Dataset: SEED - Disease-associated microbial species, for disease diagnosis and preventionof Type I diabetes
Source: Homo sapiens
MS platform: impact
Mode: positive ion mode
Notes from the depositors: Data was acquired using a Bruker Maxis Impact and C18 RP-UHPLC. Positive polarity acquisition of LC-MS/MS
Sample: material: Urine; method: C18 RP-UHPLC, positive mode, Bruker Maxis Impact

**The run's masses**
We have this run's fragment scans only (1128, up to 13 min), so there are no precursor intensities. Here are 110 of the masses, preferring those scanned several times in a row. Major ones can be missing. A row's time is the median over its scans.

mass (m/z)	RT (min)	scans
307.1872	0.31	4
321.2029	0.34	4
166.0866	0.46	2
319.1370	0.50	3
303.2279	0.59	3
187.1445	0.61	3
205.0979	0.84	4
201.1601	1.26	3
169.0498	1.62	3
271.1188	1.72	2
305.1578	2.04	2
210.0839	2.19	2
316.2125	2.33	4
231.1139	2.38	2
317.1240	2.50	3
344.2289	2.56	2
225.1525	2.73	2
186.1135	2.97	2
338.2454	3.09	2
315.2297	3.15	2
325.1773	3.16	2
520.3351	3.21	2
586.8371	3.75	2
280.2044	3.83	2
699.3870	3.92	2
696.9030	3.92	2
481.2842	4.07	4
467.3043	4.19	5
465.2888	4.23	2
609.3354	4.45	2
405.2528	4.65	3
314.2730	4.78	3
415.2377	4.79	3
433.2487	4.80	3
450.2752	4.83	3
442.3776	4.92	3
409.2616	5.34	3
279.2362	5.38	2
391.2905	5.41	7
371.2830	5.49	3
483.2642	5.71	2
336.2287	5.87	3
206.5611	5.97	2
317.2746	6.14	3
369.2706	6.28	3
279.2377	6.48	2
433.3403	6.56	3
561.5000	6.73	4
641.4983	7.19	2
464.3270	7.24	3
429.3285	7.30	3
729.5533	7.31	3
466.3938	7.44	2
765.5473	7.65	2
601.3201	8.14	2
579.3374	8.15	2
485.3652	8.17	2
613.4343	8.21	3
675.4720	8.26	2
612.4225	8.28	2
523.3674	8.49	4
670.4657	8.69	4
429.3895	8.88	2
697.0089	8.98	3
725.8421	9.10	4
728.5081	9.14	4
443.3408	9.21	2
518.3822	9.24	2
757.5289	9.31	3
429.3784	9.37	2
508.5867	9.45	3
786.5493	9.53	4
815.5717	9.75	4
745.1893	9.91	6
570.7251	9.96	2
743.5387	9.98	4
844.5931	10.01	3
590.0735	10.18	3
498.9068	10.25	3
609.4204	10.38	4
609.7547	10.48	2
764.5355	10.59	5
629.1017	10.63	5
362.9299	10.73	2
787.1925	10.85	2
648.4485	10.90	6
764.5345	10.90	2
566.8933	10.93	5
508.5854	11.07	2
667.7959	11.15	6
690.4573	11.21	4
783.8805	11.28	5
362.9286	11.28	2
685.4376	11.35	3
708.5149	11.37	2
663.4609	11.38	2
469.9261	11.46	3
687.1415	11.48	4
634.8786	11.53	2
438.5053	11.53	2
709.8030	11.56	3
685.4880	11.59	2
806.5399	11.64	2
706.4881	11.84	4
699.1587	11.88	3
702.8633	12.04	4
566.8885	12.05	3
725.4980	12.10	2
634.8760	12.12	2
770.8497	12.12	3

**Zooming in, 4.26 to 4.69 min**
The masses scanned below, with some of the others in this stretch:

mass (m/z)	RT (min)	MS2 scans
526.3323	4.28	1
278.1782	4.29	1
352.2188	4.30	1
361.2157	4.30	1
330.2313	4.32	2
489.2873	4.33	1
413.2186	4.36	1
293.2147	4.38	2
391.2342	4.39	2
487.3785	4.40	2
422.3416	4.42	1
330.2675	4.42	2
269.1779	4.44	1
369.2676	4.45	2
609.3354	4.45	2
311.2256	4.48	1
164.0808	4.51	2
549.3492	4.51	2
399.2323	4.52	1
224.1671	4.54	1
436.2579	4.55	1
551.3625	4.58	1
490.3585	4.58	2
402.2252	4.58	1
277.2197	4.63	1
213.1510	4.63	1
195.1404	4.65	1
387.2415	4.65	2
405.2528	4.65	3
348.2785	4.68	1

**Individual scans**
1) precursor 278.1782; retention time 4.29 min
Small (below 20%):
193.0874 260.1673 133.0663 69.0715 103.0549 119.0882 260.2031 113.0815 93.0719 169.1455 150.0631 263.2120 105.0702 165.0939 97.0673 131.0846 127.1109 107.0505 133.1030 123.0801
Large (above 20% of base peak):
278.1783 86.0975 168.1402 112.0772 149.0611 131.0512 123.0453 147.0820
Neutral losses: H2O to 260.1673. By mass alone: 123.0453 C7H7O2+, 112.0772 C6H10NO+, 86.0975 C5H12N+. No formula scored well. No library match.

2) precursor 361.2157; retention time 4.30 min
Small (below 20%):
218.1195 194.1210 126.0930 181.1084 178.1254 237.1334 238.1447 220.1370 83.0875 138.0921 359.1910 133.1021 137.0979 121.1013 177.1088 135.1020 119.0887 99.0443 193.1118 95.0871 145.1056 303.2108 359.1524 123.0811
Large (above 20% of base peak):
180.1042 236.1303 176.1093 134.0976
By mass alone: 134.0976 C9H12N+, 133.1021 C10H13+. No formula scored well. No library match.

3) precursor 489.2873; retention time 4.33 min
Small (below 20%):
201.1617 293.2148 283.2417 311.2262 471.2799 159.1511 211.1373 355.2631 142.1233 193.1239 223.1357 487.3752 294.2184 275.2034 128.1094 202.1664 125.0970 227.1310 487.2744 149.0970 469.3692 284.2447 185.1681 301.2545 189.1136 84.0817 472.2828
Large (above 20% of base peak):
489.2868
Ion formula probably C26H42NaO7+. Another ion of the same compound would help confirm this.

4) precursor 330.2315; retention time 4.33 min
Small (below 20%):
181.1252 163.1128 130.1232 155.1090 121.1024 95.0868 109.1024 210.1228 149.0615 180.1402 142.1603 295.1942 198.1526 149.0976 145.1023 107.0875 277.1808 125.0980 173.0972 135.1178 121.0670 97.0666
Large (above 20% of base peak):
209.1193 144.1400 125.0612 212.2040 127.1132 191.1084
By mass alone: 142.1603 C9H20N+, 135.1178 C10H15+, 127.1132 C8H15O+, 125.0612 C7H9O2+, 121.1024 C9H13+, 109.1024 C8H13+, 95.0868 C7H11+. No formula scored well. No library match.

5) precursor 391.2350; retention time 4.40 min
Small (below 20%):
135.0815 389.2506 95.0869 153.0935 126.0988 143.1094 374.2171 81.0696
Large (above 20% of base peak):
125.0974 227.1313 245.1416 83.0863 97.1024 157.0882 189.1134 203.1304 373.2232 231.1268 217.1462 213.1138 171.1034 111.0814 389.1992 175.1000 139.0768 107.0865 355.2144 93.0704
Ion formula probably C19H35O8+.
Assigned peaks: 373.2232 C19H33O7+ (loss of H2O); 355.2144 C19H31O6+ (loss of 2 H2O); 213.1138 C11H17O4+ (loss of C8H18O4); 189.1134 C9H17O4+; 139.0768 C8H11O2+; 135.0815 C9H11O+; 125.0974 C8H13O+; 111.0814 C7H11O+; 107.0865 C8H11+; 97.1024 C7H13+; 95.0869 C7H11+; 93.0704 C7H9+; 83.0863 C6H11+; 81.0696 C6H9+

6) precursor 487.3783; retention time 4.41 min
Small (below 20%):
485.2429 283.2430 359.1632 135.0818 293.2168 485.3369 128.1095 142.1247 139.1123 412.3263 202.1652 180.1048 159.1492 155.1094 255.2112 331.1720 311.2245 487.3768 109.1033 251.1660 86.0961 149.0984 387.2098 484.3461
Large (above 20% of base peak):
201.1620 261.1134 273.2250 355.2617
By mass alone: 135.0818 C9H11O+, 86.0961 C5H12N+. No formula scored well. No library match.

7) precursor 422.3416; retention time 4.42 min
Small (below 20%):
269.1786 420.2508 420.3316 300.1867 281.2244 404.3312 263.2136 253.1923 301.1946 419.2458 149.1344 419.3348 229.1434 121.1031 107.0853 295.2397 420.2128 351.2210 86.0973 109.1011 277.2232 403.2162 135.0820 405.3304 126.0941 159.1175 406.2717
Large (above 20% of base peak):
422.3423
Neutral losses: H2O to 404.3312. By mass alone: 159.1175 C12H15+, 135.0820 C9H11O+, 109.1011 C8H13+, 107.0853 C8H11+, 86.0973 C5H12N+. No formula scored well. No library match.

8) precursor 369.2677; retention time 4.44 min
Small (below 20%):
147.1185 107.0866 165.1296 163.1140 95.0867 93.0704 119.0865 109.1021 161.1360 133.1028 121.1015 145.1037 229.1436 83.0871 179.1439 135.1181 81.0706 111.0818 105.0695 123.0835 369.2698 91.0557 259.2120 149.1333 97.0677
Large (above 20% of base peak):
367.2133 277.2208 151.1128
Likely formula C21H36O5 ([M+H]+, ion C21H37O5+). Some main peaks are unassigned, so the spectrum may be mixed.

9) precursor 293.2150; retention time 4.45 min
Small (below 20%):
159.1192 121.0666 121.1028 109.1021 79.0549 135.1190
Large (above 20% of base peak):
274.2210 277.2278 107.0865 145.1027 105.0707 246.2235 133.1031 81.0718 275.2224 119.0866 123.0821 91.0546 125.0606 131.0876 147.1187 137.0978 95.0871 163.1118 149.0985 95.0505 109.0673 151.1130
By mass alone: 91.0546 C7H7+, 79.0549 C6H7+. No formula scored well. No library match.

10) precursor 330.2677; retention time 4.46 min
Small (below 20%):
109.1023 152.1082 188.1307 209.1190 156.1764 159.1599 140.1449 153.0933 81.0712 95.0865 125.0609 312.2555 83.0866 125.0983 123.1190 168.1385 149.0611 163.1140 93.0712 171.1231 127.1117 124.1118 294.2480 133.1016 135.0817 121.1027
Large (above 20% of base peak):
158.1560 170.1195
By mass alone: 140.1449 C9H18N+, 125.0609 C7H9O2+, 109.1023 C8H13+, 95.0865 C7H11+, 81.0712 C6H9+. No formula scored well. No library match.

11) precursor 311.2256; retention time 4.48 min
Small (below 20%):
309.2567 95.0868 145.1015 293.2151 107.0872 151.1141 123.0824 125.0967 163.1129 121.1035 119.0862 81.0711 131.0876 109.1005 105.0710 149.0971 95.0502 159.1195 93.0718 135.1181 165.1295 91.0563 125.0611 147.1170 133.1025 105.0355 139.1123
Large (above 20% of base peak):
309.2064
Neutral losses: H2O to 293.2151. By mass alone: 147.1170 C11H15+, 135.1181 C10H15+, 133.1025 C10H13+, 119.0862 C9H11+, 105.0710 C8H9+, 95.0868 C7H11+, 95.0502 C6H7O+, 81.0711 C6H9+. No formula scored well. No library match.

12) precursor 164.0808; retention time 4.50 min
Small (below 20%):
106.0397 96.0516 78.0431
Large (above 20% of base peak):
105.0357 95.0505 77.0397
By mass alone: 95.0505 C6H7O+. No formula scored well. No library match.

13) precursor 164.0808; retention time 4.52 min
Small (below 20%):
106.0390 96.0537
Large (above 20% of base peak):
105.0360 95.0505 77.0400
By mass alone: 95.0505 C6H7O+. No formula scored well. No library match.

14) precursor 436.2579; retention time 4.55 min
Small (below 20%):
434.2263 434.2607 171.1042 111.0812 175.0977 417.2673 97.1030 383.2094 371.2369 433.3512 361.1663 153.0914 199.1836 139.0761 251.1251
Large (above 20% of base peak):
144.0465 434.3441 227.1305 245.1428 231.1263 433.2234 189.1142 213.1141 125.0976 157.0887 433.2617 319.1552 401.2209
Ion formula C20H38NO9+; adduct and structure open.

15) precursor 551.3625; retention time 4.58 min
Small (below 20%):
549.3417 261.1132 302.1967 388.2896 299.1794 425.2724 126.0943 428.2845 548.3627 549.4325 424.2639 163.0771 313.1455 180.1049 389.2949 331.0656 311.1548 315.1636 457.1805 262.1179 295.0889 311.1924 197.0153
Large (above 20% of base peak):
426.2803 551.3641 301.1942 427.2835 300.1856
Ion formula probably C32H47N4O4+. (p = 0.50).
Assigned peaks: 551.3641 C32H47N4O4+ precursor; 426.2803 C30H36NO+; 300.1856 C18H24N2O2+•; 299.1794 C23H23+

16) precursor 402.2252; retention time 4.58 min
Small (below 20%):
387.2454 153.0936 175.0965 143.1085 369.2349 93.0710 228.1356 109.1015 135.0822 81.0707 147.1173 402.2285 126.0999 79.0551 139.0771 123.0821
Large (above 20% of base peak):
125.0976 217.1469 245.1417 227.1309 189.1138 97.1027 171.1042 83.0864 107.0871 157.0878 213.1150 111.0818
By mass alone: 147.1173 C11H15+, 125.0976 C8H13O+, 111.0818 C7H11O+, 109.1015 C8H13+, 93.0710 C7H9+, 83.0864 C6H11+, 81.0707 C6H9+. No formula scored well. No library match.

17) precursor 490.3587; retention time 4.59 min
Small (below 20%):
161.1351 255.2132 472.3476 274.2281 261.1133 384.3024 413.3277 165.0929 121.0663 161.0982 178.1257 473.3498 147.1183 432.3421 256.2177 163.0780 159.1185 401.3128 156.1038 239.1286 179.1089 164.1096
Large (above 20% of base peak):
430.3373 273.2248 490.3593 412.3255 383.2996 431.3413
Neutral losses: H2O to 472.3476, C2H4O2 to 430.3373. By mass alone: 121.0663 C8H9O+. No formula scored well. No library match.

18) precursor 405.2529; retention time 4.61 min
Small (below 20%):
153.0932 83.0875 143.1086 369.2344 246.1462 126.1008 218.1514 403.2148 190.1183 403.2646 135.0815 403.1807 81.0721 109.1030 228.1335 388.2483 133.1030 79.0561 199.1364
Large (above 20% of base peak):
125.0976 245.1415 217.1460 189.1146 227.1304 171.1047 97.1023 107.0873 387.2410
Ion formula probably C20H37O8+.

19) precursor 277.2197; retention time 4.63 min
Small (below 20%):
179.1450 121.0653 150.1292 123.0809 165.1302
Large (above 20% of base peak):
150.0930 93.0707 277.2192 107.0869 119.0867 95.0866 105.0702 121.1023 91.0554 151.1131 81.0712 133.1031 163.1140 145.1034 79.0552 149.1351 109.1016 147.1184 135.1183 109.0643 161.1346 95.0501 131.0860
By mass alone: 147.1184 C11H15+. No formula scored well. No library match.

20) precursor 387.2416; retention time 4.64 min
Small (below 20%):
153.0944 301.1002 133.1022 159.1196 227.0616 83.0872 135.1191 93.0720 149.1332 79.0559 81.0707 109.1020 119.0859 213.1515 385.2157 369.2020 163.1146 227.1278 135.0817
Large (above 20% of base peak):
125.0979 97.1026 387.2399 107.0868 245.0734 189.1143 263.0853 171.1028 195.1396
By mass alone: 171.1028 C9H15O3+, 149.1332 C11H17+, 135.0817 C9H11O+, 133.1022 C10H13+, 119.0859 C9H11+, 109.1020 C8H13+, 107.0868 C8H11+, 97.1026 C7H13+, 81.0707 C6H9+. No formula scored well. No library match.

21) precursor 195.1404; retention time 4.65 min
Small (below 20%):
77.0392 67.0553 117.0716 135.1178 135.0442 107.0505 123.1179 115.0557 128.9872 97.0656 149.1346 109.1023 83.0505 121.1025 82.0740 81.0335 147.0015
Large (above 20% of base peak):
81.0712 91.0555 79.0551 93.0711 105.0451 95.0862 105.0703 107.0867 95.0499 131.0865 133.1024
By mass alone: 135.1178 C10H15+, 133.1024 C10H13+, 123.1179 C9H15+, 121.1025 C9H13+, 109.1023 C8H13+, 107.0867 C8H11+, 107.0505 C7H7O+, 105.0703 C8H9+, 97.0656 C6H9O+, 95.0862 C7H11+, 95.0499 C6H7O+, 93.0711 C7H9+, 91.0555 C7H7+, 83.0505 C5H7O+, 81.0712 C6H9+, 79.0551 C6H7+, 77.0392 C6H5+, 67.0553 C5H7+. No formula scored well. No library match.

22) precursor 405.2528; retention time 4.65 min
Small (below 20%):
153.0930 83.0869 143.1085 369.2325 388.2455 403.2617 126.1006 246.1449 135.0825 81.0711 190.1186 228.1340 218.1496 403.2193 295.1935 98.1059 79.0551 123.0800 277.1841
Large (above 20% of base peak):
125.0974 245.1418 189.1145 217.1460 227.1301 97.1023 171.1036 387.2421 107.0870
Neutral losses: H2O to 387.2421, 2 H2O to 369.2325. By mass alone: 125.0974 C8H13O+, 107.0870 C8H11+, 97.1023 C7H13+, 83.0869 C6H11+, 81.0711 C6H9+. No formula scored well. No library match.

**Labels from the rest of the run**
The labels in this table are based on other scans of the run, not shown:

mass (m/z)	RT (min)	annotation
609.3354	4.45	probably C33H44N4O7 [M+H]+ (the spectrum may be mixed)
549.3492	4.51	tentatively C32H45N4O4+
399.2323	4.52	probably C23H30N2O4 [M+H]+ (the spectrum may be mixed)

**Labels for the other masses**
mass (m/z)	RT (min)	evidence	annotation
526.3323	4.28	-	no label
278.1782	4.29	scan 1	no label
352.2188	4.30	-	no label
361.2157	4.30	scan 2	no label
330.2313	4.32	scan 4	no label
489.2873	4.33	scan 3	tentatively C26H42NaO7+
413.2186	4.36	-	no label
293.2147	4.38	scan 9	no label
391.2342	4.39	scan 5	tentatively C19H35O8+
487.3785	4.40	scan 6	no label
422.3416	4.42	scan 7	no label
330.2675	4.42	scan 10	no label
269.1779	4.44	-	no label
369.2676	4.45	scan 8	probably C21H36O5 [M+H]+ (the spectrum may be mixed)
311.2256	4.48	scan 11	no label
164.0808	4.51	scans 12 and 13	no label
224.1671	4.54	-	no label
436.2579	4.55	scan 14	probably C20H38NO9+
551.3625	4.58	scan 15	tentatively C32H47N4O4+
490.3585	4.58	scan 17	no label
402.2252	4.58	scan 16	no label
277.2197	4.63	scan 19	no label
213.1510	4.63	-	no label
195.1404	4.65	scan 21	no label
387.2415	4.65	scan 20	no label
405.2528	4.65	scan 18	tentatively C20H37O8+
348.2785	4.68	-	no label